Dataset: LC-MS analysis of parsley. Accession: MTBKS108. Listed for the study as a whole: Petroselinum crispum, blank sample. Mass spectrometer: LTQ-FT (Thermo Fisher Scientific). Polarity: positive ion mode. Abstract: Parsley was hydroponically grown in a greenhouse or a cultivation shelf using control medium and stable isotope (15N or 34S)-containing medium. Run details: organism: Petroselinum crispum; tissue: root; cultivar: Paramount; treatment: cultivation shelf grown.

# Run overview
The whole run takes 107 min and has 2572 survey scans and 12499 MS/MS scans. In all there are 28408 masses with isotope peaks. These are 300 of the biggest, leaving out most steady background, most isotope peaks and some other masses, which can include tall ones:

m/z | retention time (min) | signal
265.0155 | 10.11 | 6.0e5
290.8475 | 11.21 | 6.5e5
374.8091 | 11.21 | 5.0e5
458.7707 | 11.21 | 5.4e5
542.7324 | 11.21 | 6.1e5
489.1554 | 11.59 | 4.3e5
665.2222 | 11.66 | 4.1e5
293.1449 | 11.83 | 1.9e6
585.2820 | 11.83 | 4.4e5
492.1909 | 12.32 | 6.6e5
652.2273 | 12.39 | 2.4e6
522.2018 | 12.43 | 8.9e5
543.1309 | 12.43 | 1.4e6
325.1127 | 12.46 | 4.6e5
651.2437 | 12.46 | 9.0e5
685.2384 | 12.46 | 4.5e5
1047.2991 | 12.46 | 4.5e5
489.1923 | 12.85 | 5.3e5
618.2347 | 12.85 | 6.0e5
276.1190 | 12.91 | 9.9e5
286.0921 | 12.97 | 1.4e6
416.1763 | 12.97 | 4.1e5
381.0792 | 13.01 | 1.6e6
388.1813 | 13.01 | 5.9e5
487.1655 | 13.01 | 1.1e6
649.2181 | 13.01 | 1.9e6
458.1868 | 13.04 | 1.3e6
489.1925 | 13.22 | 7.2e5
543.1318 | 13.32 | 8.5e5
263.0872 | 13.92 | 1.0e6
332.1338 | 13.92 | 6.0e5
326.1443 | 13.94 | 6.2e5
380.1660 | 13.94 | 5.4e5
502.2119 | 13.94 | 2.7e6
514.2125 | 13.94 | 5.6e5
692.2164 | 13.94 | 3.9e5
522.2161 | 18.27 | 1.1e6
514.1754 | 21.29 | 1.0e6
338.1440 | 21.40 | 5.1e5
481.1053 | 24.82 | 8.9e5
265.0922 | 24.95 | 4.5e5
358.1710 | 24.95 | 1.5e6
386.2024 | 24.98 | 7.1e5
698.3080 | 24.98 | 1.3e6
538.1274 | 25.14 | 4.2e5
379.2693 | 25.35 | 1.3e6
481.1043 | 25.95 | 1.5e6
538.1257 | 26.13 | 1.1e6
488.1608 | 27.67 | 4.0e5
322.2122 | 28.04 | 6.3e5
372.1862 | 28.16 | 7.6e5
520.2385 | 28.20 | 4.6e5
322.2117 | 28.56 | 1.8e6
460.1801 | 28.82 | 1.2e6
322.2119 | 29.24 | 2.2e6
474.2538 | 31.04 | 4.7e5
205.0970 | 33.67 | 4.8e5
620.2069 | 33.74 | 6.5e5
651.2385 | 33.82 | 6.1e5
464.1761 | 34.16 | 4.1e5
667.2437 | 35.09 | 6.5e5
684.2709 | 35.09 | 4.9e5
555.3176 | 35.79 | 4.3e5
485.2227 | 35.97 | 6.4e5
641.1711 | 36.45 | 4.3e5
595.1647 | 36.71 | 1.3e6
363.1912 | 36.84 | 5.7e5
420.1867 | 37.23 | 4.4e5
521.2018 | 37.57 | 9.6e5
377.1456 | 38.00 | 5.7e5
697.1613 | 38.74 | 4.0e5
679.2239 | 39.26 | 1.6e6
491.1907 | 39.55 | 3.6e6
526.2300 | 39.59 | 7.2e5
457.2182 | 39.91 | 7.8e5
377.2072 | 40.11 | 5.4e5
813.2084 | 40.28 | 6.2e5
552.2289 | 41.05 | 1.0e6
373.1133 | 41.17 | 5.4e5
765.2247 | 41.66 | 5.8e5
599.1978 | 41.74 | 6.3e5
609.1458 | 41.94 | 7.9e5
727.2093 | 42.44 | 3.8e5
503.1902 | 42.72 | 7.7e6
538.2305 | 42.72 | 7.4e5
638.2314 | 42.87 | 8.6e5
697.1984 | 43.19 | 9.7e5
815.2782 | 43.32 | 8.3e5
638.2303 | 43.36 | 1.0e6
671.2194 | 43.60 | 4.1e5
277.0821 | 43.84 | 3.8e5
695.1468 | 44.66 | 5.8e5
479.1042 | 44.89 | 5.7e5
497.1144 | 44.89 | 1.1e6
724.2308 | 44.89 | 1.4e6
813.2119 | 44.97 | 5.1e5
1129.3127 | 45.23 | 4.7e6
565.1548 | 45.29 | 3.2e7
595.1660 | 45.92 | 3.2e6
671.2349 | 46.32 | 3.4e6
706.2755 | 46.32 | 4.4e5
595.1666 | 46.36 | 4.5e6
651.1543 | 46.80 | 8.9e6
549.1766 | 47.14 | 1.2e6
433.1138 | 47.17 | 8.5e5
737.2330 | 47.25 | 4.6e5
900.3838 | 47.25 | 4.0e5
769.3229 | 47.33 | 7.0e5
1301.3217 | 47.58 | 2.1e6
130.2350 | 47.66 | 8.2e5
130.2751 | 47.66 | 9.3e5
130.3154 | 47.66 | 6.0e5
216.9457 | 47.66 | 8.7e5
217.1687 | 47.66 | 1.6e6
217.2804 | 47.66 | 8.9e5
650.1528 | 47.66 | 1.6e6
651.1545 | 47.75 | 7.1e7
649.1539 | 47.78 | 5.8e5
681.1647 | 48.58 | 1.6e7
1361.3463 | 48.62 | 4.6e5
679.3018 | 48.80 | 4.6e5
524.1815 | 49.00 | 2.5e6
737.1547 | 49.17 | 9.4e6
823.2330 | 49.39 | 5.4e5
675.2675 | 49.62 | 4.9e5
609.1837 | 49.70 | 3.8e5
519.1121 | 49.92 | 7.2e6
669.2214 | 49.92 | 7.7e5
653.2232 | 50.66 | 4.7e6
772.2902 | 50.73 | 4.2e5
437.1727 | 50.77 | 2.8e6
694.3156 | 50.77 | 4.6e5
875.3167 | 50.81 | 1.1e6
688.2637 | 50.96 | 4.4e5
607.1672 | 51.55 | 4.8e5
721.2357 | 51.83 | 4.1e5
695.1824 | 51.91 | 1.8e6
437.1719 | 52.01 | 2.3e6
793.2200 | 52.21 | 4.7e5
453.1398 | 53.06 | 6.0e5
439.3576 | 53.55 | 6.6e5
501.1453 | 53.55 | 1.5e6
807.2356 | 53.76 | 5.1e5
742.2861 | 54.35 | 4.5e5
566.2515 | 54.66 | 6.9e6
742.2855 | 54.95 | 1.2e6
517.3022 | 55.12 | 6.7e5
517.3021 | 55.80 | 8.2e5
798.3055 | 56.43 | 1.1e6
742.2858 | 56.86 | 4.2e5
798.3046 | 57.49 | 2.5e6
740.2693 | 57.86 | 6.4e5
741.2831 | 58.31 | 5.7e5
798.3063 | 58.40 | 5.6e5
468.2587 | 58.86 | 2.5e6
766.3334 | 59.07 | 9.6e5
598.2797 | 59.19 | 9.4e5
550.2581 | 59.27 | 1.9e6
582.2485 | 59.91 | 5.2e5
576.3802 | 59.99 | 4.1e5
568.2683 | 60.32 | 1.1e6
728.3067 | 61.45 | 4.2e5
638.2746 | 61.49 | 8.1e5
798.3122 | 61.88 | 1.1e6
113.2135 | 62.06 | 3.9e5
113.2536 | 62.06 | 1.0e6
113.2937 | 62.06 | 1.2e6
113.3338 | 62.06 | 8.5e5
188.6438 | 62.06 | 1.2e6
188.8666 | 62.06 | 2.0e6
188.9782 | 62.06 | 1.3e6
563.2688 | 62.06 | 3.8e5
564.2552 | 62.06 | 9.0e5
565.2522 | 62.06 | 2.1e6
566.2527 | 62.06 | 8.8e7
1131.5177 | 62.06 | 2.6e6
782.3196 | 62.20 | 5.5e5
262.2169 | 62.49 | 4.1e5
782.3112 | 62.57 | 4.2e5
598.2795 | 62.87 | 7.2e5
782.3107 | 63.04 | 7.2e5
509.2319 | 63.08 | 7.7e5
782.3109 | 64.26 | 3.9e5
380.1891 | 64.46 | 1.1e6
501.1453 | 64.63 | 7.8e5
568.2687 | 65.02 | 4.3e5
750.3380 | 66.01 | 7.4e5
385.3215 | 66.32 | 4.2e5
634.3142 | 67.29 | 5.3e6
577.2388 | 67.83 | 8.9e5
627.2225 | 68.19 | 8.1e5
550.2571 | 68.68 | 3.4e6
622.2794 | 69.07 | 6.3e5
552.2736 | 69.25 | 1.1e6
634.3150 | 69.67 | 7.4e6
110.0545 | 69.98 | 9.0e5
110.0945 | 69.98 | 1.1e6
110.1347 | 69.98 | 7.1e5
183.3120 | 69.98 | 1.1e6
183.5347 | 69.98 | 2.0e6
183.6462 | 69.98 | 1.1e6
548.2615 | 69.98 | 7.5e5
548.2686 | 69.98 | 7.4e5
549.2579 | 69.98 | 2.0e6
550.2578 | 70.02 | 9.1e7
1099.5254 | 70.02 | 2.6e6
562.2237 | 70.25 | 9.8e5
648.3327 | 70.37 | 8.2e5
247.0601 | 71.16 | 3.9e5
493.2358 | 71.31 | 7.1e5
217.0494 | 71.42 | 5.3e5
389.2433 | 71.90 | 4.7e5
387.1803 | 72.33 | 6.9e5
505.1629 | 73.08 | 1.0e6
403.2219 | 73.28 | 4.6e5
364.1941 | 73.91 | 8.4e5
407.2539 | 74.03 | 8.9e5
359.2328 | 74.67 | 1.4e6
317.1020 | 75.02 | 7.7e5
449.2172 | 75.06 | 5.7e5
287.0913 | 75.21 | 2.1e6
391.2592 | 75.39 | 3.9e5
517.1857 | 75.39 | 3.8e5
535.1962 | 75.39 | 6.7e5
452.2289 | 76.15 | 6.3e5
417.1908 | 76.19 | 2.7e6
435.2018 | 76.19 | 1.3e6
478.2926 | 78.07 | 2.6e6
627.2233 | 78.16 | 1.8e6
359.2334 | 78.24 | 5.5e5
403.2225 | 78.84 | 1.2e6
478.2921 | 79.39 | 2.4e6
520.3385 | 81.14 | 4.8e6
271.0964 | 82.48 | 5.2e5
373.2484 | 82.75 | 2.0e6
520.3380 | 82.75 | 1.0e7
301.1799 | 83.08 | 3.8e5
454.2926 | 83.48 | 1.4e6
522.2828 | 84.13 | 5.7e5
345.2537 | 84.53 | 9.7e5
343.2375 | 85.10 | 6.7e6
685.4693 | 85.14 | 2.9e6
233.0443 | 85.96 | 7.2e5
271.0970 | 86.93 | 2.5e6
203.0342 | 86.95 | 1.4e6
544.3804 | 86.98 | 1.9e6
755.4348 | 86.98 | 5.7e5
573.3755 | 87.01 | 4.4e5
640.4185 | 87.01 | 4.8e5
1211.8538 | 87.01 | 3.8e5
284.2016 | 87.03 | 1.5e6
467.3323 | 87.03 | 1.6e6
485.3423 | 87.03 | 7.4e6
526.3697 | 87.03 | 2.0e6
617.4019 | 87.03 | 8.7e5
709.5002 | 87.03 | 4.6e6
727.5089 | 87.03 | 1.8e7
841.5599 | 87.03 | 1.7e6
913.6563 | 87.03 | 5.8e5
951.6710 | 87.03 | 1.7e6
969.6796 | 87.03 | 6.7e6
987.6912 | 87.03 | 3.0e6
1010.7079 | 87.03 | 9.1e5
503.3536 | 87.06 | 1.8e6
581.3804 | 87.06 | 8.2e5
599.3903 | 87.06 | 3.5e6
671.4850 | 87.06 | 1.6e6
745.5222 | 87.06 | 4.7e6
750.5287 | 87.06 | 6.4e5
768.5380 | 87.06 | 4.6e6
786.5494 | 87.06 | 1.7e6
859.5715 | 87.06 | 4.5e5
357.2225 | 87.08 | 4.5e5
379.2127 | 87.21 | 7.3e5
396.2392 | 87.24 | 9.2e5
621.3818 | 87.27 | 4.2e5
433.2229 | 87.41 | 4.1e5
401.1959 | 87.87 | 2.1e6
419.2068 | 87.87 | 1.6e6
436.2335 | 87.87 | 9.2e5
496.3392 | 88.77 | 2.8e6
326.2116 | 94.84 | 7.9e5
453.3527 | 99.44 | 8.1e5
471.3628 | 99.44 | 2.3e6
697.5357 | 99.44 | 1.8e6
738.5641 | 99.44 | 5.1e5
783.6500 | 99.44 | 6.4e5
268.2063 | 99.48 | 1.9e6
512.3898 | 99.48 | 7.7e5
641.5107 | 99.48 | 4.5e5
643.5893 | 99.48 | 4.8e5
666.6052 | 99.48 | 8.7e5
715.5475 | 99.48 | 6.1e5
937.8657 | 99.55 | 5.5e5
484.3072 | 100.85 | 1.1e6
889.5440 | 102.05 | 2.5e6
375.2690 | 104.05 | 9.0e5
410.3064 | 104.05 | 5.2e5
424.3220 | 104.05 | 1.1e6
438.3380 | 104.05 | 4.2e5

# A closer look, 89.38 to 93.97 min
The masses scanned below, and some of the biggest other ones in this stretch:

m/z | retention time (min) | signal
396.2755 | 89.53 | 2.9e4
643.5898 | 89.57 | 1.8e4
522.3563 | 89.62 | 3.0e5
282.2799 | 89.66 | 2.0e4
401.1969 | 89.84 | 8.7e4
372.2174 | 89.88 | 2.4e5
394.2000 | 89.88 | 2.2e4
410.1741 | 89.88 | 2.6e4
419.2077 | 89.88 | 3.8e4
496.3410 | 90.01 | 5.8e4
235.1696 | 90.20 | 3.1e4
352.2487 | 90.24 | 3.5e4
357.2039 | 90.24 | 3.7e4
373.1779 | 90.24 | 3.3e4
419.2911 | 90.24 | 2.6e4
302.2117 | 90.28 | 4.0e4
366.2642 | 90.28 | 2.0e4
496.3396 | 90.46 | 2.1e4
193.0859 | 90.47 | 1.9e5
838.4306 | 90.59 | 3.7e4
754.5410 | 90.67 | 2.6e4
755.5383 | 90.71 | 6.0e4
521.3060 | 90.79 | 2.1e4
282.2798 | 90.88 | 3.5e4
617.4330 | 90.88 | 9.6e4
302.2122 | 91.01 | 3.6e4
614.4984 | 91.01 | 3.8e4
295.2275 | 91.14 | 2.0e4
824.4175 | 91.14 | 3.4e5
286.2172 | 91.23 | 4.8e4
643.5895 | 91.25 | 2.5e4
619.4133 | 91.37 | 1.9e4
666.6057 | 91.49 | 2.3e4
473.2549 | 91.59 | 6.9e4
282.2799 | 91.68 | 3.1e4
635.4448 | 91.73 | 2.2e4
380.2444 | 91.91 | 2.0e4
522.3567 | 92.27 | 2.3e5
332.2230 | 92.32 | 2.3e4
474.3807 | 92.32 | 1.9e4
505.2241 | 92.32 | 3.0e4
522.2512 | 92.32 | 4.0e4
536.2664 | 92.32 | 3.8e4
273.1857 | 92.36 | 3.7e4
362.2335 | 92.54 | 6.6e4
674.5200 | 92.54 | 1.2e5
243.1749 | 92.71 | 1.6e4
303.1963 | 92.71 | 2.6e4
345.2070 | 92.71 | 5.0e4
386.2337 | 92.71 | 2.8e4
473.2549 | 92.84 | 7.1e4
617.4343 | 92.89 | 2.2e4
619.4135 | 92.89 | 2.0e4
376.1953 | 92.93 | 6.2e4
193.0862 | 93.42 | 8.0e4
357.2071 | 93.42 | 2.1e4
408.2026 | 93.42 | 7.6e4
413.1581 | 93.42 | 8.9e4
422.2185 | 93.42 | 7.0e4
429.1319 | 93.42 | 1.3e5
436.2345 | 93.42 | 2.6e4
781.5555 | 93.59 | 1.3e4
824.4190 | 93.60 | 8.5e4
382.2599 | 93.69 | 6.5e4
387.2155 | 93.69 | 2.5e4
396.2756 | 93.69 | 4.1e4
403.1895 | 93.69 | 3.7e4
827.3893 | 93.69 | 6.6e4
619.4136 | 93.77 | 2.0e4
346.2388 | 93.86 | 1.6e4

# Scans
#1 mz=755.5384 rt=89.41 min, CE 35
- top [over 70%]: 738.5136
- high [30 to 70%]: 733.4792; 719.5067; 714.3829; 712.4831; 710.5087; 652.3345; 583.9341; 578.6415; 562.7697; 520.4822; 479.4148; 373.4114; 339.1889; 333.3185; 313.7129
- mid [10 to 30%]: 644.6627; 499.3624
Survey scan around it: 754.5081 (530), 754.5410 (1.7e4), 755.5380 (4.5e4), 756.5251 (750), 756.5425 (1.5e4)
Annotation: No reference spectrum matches. No confident formula. Losses from the precursor: NH3 to 738.5136.

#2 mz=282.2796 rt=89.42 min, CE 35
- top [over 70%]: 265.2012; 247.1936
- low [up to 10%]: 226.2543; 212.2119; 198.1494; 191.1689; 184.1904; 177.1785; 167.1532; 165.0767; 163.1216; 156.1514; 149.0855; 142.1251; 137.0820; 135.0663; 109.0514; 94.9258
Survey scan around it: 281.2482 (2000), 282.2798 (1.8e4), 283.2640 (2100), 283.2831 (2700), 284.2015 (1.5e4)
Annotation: Ion formula probably C18H36NO+. This scan alone may not settle the call. Much of the strong signal is not assigned to this ion.

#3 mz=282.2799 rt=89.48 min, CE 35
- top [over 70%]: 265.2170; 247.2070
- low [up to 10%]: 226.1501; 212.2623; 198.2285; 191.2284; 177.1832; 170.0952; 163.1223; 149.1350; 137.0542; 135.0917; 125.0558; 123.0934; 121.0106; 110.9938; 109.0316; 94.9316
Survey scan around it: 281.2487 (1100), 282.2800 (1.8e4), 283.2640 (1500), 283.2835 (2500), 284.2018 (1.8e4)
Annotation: Ion formula probably C18H36NO+. This scan alone may not settle the call. Much of the strong signal is not assigned to this ion.

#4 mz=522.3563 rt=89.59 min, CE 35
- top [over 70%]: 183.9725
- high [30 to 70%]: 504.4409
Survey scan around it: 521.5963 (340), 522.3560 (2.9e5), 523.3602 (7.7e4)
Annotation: Composition C26H53NO7P+; not identified further. This scan alone may not settle the call. Much of the strong signal is not assigned to this ion.

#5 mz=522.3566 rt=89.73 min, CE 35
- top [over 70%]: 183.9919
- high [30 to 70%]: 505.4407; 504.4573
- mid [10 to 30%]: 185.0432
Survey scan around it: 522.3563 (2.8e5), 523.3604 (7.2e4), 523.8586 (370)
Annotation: Composition C26H53NO7P+; not identified further. This scan alone may not settle the call. Estimated probability 0.90.
Fragment ions: 183.9919 C7H5O4P+•

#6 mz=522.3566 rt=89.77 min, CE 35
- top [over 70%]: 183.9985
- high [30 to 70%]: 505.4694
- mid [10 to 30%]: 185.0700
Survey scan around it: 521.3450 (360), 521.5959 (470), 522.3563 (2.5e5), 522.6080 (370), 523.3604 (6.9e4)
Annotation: Composition C26H53NO7P+; not identified further. This scan alone may not settle the call.

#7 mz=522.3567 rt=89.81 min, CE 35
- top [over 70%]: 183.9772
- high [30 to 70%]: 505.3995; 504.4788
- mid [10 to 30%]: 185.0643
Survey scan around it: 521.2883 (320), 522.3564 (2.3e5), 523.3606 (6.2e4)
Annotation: Ion formula probably C26H53NO7P+. This scan alone may not settle the call. Estimated probability 0.88.

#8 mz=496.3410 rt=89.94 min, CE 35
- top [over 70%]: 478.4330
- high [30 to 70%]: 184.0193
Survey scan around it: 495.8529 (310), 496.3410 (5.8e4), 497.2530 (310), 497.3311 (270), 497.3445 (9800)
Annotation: Ion formula probably C24H51NO7P+. This scan alone may not settle the call. Much of the strong signal is not assigned to this ion.

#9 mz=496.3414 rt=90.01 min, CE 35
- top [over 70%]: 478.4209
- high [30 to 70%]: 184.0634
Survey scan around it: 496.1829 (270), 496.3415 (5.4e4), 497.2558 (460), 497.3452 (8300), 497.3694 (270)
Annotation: Ion formula probably C24H51NO7P+. This scan alone may not settle the call. Much of the strong signal is not assigned to this ion.

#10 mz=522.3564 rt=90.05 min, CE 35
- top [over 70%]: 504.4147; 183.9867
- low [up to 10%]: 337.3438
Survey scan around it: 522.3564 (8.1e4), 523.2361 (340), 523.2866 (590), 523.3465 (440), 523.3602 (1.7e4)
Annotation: Ion formula probably C26H53NO7P+. This scan alone may not settle the call.

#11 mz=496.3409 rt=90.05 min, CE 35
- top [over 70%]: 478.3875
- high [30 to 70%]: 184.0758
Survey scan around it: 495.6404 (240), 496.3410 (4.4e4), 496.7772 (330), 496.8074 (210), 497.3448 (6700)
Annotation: Ion formula probably C24H51NO7P+. This scan alone may not settle the call. Much of the strong signal is not assigned to this ion.

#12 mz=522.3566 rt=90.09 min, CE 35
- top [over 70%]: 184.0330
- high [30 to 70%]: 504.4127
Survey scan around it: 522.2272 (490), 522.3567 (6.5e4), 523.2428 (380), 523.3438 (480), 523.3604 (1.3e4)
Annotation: Ion formula probably C26H53NO7P+. This scan alone may not settle the call. Much of the strong signal is not assigned to this ion.

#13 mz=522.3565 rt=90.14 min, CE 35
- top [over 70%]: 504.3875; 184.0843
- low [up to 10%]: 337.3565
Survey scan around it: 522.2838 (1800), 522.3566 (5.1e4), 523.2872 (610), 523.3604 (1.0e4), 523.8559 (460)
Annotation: Ion formula probably C26H53NO7P+. This scan alone may not settle the call.

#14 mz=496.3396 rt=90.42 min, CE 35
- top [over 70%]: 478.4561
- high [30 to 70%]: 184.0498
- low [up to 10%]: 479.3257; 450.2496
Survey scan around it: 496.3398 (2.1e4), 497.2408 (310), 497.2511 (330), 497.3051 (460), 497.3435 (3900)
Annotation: Ion formula probably C24H51NO7P+. Much of the strong signal is not assigned to this ion.

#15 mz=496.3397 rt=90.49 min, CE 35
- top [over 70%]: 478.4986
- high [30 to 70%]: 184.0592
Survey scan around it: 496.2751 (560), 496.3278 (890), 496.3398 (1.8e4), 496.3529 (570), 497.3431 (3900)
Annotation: Ion formula probably C24H51NO7P+. This scan alone may not settle the call. Much of the strong signal is not assigned to this ion.

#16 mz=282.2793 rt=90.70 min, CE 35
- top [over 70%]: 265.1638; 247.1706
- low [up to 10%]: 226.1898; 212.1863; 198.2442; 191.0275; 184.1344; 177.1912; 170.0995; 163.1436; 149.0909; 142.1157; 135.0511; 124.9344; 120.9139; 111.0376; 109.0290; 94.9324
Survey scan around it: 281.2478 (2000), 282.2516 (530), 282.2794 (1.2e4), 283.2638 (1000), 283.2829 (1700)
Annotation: Ion formula probably C18H36NO+. This scan alone may not settle the call. Much of the strong signal is not assigned to this ion.

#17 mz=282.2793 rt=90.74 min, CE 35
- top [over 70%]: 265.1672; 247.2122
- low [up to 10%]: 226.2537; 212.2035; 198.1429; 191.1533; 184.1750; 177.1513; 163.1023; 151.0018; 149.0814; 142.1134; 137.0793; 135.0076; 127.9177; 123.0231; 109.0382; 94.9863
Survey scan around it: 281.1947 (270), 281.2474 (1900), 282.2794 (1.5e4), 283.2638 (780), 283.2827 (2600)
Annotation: Ion formula probably C18H36NO+. This scan alone may not settle the call. Much of the strong signal is not assigned to this ion.

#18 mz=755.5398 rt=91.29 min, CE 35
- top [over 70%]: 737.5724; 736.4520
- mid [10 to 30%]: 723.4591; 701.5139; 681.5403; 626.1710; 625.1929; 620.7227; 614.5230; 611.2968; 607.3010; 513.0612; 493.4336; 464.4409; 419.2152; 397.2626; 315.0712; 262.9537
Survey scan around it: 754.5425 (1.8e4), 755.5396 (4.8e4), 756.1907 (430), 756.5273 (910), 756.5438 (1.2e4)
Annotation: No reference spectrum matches. No confident formula. Losses from the precursor: C2H2O3 to 681.5403, C2H8NO4P to 614.5230.

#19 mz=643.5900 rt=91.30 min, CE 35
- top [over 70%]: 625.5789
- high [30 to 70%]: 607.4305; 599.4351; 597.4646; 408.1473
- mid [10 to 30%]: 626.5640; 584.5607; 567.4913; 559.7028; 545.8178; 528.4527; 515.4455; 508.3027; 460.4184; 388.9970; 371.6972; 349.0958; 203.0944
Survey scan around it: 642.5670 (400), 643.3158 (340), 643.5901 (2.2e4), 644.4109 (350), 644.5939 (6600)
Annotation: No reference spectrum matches. No confident formula. Losses from the precursor: NH3 to 626.5640, H2O to 625.5789.

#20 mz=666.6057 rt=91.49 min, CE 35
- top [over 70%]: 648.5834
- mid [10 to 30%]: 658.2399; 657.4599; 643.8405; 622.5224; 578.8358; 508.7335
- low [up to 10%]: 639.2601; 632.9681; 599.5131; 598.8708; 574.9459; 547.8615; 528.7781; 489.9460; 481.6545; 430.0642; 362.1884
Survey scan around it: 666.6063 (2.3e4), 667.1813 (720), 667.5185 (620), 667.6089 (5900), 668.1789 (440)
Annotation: Reads as inorganic or metal-containing ion. Estimated probability 0.65.

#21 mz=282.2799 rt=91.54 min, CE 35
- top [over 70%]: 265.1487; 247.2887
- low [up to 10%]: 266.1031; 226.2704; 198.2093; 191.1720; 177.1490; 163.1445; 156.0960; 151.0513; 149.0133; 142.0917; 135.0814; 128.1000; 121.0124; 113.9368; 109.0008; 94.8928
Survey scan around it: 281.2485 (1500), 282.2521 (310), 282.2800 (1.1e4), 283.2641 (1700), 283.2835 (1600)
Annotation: Ion formula probably C18H36NO+. This scan alone may not settle the call. Much of the strong signal is not assigned to this ion.

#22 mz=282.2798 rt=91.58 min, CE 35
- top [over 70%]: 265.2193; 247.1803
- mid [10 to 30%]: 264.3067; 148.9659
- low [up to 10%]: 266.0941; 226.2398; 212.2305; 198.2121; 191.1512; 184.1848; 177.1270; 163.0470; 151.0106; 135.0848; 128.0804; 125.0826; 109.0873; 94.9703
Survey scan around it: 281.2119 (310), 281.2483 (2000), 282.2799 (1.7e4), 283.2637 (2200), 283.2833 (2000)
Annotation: Ion formula probably C18H36NO+. This scan alone may not settle the call. Much of the strong signal is not assigned to this ion.

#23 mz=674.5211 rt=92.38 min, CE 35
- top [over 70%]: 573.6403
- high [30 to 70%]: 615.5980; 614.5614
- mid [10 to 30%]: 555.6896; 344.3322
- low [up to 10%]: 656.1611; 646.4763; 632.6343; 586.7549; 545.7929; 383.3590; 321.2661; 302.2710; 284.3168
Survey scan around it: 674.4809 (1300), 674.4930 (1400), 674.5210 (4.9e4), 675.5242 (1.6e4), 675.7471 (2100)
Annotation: Reads as inorganic or metal-containing ion. Estimated probability 0.65.

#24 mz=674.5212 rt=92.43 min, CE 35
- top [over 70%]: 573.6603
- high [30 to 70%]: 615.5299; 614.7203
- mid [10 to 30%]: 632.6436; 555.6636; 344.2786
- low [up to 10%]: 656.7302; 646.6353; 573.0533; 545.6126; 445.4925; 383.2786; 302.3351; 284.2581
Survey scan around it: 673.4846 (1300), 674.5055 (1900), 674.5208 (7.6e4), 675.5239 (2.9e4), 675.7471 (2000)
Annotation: Reads as inorganic or metal-containing ion. Estimated probability 0.65.

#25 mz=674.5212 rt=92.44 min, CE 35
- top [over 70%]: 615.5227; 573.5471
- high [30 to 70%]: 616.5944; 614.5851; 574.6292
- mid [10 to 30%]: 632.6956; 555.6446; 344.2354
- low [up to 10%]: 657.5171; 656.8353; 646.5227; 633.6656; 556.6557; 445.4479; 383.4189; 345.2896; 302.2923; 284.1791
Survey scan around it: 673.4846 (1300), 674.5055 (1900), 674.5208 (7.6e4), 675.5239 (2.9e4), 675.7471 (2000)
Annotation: Reads as inorganic or metal-containing ion. Estimated probability 0.65.

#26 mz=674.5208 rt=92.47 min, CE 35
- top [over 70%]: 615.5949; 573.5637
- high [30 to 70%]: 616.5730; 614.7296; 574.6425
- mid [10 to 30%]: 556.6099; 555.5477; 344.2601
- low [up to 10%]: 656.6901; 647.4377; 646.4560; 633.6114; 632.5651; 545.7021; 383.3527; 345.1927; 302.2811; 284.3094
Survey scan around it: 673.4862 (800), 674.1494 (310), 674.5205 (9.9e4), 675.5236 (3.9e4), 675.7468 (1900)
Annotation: Reads as inorganic or metal-containing ion. Estimated probability 0.65.

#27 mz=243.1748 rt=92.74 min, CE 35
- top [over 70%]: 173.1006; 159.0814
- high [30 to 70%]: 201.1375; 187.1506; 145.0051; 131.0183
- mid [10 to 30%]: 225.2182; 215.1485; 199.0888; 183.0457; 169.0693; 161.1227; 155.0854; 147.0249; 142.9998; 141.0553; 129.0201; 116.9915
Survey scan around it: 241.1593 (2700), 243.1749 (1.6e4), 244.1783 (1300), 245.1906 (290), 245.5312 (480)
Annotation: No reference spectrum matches. No confident formula.

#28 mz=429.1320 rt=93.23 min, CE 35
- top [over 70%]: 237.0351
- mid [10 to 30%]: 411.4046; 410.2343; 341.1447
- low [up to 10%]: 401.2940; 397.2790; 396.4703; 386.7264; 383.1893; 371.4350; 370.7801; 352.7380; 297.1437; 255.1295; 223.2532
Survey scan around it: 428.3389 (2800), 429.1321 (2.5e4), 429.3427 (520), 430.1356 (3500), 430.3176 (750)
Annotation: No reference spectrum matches. No confident formula.

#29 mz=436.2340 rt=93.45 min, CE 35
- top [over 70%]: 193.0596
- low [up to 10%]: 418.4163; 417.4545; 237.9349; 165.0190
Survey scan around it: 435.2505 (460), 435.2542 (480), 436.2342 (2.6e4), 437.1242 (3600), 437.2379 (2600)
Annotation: Ion formula probably C24H30N5O3+. Estimated probability 0.58.
Fragment ions: 193.0596 C7H7N5O2+•

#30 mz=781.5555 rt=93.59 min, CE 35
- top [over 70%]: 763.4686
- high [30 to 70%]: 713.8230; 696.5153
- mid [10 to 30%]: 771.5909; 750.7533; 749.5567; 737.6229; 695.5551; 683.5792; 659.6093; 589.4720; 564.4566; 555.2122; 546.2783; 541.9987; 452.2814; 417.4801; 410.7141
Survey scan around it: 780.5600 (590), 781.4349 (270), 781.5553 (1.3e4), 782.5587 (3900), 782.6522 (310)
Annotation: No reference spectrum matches. No confident formula. Losses from the precursor: C3H2O3 to 695.5551, H3PO4 to 683.5792.

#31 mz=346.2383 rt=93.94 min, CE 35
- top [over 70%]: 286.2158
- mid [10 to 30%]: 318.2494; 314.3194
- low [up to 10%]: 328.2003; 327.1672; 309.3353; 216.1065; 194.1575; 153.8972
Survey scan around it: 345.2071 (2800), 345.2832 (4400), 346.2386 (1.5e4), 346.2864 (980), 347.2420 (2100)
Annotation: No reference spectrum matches. Candidate ion formulas, none certain: C21H32NO3+ 0.19.

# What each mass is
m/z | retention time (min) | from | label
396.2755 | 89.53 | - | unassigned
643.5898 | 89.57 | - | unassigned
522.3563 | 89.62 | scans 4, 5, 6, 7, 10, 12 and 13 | probably C26H53NO7P+ (the spectrum may be mixed)
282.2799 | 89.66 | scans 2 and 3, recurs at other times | tentatively C18H36NO+ (the spectrum may be mixed) (perhaps background, or a peak's tail)
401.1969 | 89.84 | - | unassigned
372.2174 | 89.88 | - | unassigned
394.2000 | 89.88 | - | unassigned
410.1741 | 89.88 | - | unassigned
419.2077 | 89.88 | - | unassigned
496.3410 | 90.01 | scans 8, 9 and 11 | tentatively C24H51NO7P+ (the spectrum may be mixed)
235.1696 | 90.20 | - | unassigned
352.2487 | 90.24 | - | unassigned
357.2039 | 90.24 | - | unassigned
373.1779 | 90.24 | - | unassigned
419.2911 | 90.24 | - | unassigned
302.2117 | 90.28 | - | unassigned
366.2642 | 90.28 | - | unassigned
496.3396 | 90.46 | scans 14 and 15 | tentatively C24H51NO7P+ (the spectrum may be mixed)
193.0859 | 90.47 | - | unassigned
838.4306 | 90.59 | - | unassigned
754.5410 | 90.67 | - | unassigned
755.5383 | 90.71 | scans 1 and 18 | unassigned
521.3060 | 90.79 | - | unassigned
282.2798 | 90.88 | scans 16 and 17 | tentatively C18H36NO+ (the spectrum may be mixed)
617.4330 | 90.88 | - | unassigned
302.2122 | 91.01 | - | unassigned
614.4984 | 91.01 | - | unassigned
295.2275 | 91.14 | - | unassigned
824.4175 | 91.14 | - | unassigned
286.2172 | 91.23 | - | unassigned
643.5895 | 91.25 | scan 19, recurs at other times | unassigned (perhaps background, or a peak's tail)
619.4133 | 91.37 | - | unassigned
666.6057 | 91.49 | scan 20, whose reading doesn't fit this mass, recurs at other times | unassigned (perhaps background, or a peak's tail)
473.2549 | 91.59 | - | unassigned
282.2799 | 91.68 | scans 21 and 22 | tentatively C18H36NO+ (the spectrum may be mixed)
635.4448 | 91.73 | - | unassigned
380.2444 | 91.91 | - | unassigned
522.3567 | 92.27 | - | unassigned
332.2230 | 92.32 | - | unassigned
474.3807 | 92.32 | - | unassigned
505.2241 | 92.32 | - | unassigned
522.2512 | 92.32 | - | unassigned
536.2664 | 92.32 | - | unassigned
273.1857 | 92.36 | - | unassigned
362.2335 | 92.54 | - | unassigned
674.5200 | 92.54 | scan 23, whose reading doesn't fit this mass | unassigned
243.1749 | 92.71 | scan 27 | unassigned
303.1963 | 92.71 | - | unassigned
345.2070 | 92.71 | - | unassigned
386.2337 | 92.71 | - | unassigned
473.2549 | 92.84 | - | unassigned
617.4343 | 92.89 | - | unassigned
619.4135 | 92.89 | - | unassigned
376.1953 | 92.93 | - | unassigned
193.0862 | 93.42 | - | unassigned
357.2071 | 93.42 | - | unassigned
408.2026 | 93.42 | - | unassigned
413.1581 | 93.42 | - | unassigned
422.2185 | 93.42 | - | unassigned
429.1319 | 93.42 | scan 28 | unassigned
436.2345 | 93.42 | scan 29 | tentatively C24H30N5O3+
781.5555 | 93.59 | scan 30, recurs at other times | unassigned (perhaps background, or a peak's tail)
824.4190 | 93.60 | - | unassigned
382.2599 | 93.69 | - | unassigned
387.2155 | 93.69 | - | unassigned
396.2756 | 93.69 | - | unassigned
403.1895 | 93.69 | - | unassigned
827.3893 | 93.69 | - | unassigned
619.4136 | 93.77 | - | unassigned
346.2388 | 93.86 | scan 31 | unassigned